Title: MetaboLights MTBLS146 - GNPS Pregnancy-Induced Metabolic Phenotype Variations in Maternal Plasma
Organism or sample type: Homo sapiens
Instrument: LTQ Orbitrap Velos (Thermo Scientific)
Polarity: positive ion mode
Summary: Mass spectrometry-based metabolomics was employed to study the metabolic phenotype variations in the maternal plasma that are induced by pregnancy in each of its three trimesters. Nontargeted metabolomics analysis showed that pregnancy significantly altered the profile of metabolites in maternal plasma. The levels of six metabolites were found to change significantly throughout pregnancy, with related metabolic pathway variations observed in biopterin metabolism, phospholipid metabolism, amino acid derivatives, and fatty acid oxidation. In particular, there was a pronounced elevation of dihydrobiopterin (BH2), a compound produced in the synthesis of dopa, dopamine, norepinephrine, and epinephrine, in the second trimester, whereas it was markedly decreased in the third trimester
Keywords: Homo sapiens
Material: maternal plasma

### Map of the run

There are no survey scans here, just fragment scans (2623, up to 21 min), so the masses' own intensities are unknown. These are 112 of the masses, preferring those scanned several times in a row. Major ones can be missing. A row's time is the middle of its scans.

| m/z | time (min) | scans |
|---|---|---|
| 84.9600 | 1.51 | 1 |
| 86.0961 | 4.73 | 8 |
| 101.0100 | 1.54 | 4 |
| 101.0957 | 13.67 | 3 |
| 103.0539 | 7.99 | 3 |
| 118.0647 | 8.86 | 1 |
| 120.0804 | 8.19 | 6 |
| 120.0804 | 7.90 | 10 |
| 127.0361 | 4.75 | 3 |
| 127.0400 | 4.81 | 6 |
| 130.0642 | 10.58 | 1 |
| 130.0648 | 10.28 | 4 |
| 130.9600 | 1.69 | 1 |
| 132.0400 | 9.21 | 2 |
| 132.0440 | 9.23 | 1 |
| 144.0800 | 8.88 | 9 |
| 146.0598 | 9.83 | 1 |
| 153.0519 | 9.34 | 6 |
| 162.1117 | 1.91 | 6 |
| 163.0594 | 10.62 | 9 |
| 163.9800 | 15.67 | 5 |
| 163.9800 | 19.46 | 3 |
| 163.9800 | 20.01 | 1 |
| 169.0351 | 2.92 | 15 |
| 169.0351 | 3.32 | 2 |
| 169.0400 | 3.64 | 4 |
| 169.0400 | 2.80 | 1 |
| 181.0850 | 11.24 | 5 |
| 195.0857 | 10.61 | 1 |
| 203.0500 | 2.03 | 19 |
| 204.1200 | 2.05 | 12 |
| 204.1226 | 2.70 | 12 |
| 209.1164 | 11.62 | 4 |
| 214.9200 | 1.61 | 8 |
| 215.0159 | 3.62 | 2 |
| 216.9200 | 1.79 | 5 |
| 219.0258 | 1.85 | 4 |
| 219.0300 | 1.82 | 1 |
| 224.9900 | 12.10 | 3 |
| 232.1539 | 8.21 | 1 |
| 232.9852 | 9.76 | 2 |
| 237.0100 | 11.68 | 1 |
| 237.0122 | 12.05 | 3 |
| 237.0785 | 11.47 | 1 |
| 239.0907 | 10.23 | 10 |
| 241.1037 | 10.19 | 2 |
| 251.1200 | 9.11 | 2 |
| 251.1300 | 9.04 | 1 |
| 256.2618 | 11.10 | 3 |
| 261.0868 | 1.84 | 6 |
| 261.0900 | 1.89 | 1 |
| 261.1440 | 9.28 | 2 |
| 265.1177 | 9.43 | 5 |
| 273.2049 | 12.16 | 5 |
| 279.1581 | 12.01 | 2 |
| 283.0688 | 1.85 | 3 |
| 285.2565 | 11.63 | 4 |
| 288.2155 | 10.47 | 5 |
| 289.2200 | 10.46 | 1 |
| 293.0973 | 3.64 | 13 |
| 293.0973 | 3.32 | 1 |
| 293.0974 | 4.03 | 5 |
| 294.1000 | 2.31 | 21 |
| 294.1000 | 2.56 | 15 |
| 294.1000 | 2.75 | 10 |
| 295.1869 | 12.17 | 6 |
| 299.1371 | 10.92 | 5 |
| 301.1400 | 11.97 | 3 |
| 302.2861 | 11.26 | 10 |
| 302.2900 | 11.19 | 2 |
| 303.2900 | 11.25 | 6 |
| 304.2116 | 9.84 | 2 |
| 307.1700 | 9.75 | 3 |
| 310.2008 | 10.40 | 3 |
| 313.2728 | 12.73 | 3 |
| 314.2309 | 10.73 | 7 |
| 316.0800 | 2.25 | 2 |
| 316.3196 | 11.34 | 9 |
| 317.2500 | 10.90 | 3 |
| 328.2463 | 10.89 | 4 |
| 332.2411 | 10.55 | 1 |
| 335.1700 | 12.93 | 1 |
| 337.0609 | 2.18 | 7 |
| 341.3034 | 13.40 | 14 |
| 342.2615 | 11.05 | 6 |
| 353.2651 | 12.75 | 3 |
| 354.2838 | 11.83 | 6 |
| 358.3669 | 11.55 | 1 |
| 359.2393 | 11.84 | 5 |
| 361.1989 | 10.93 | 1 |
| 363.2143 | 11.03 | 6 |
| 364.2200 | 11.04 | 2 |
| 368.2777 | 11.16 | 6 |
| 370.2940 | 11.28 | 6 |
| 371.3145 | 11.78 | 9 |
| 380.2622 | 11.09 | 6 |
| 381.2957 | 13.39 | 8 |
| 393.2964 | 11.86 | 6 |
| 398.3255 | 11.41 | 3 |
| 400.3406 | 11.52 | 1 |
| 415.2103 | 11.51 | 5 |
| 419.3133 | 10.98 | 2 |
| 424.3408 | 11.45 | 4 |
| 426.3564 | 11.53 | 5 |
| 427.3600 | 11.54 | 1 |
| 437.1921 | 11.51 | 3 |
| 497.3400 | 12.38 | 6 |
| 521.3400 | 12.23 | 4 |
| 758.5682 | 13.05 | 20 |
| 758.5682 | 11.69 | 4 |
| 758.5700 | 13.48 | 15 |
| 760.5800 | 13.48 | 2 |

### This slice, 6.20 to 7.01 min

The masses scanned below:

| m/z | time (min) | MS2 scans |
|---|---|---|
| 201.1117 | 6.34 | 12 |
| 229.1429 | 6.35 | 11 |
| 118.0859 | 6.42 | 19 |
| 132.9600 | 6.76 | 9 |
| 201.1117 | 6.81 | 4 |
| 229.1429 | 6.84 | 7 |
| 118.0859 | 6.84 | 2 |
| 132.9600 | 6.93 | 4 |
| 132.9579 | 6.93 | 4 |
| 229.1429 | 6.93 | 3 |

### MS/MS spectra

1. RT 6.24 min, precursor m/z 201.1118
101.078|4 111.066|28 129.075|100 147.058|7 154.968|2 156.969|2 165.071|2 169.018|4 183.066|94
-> Ion formula probably C10H17O4+. A better scan would help confirm this. Much of the strong signal is not assigned to this ion.

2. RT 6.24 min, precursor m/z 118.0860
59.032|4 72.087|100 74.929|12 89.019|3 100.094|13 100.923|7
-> Ion formula probably C5H12NO2+. Much of the strong signal is not assigned to this ion.

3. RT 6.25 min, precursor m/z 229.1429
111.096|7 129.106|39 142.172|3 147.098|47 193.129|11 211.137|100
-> Ion formula probably C12H21O4+. A better scan would help confirm this. Much of the strong signal is not assigned to this ion.

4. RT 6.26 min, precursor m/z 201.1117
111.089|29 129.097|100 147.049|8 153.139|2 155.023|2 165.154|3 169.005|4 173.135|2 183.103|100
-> Ion formula probably C10H17O4+. A better scan would help confirm this. Much of the strong signal is not assigned to this ion.

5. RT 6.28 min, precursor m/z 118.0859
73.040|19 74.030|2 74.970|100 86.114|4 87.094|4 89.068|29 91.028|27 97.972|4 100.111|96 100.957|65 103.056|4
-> Ion formula probably C5H12NO2+. A better scan would help confirm this. Much of the strong signal is not assigned to this ion.

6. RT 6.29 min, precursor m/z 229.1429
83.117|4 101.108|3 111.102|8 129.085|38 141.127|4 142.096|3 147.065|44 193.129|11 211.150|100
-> The ion is C12H21O4+. A better scan would help confirm this. Much of the strong signal is not assigned to this ion.

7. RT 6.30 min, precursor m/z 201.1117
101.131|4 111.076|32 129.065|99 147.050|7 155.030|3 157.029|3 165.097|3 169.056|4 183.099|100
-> Ion formula probably C10H17O4+. A better scan would help confirm this. Much of the strong signal is not assigned to this ion.

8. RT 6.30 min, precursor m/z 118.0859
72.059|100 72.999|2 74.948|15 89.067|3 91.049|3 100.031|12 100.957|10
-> Ion formula probably C5H12NO2+. A better scan would help confirm this. Much of the strong signal is not assigned to this ion.

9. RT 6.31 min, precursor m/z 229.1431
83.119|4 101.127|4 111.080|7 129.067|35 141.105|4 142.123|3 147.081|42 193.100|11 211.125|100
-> Ion formula probably C12H21O4+. A better scan would help confirm this. Much of the strong signal is not assigned to this ion.

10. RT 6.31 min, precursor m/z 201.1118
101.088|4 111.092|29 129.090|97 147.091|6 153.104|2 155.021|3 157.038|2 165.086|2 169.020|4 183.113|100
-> Ion formula probably C10H17O4+. A better scan would help confirm this. Much of the strong signal is not assigned to this ion.

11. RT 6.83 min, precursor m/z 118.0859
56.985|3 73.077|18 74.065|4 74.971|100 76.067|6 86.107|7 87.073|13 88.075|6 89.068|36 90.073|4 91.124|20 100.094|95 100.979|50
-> Ion formula probably C5H12NO2+. A better scan would help confirm this. Much of the strong signal is not assigned to this ion.

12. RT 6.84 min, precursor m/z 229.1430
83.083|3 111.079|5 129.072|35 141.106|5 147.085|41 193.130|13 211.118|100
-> The ion is C12H21O4+. A better scan would help confirm this. Much of the strong signal is not assigned to this ion.

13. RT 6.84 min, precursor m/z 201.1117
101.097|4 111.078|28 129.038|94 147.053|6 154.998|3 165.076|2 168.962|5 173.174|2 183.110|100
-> Ion formula probably C10H17O4+. A better scan would help confirm this. Much of the strong signal is not assigned to this ion.

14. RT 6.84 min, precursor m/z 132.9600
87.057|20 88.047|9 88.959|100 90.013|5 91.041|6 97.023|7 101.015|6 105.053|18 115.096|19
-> Likely inorganic or metal-containing ion. A better scan would help confirm this. Confidence 0.78.

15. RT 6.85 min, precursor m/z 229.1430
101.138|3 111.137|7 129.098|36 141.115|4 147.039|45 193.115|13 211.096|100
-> Ion formula probably C12H21O4+. A better scan would help confirm this. Much of the strong signal is not assigned to this ion.

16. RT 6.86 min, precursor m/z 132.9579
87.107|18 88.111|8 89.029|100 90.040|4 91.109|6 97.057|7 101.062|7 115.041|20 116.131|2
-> Likely inorganic or metal-containing ion. A better scan would help confirm this. Confidence 0.75.

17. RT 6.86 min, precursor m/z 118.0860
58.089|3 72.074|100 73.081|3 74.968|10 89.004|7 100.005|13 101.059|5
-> Ion formula probably C5H12NO2+. Much of the strong signal is not assigned to this ion.

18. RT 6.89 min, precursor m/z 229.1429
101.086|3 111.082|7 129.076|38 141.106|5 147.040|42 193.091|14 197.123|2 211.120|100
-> The ion is C12H21O4+. A better scan would help confirm this. Much of the strong signal is not assigned to this ion.

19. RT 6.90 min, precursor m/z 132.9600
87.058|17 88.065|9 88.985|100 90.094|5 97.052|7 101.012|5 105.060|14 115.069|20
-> Likely inorganic or metal-containing ion. A better scan would help confirm this. Confidence 0.78.

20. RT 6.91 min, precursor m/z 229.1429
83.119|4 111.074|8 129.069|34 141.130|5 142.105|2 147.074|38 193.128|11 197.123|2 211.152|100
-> Ion formula probably C12H21O4+. A better scan would help confirm this. Much of the strong signal is not assigned to this ion.

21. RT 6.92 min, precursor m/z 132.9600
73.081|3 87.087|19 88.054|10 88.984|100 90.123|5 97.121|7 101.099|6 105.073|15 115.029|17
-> Likely inorganic or metal-containing ion. A better scan would help confirm this. Confidence 0.78.

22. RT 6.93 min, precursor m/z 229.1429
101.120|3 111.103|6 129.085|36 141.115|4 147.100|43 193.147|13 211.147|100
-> Ion formula probably C12H21O4+. A better scan would help confirm this. Much of the strong signal is not assigned to this ion.

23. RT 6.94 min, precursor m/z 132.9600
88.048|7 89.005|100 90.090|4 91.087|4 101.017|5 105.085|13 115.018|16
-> Likely inorganic or metal-containing ion. A better scan would help confirm this. Confidence 0.78.

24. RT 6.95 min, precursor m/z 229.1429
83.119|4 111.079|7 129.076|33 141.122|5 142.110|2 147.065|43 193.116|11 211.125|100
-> The ion is C12H21O4+. A better scan would help confirm this. Much of the strong signal is not assigned to this ion.

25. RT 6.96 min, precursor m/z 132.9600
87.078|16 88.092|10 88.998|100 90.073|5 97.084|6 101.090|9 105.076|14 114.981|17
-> Likely inorganic or metal-containing ion. A better scan would help confirm this. Confidence 0.78.

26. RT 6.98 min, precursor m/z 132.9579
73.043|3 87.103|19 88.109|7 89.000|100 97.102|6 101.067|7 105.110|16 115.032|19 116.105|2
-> Likely inorganic or metal-containing ion. A better scan would help confirm this. Confidence 0.68.

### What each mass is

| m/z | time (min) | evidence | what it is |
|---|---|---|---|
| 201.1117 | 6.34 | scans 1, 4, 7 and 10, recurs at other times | tentatively C10H17O4+ (the spectrum may be mixed) (perhaps background, or a peak's tail) |
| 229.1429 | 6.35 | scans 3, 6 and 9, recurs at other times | tentatively C12H21O4+ (the spectrum may be mixed) (perhaps background, or a peak's tail) |
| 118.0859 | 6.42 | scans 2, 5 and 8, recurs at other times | tentatively C5H12NO2+ (the spectrum may be mixed) (perhaps background, or a peak's tail) |
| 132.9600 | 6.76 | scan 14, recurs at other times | probably an inorganic or metal-containing ion (perhaps background, or a peak's tail) |
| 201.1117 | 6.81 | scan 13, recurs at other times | tentatively C10H17O4+ (the spectrum may be mixed) (perhaps background, or a peak's tail) |
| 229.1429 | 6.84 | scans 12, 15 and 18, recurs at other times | probably C12H21O4+ (the spectrum may be mixed) (perhaps background, or a peak's tail) |
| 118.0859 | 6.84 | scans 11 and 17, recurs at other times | tentatively C5H12NO2+ (the spectrum may be mixed) (perhaps background, or a peak's tail) |
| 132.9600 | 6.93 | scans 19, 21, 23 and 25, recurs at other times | probably an inorganic or metal-containing ion (perhaps background, or a peak's tail) |
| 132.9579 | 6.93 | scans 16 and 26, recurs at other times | probably an inorganic or metal-containing ion (perhaps background, or a peak's tail) |
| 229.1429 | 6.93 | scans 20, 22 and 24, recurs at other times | tentatively C12H21O4+ (the spectrum may be mixed) (perhaps background, or a peak's tail) |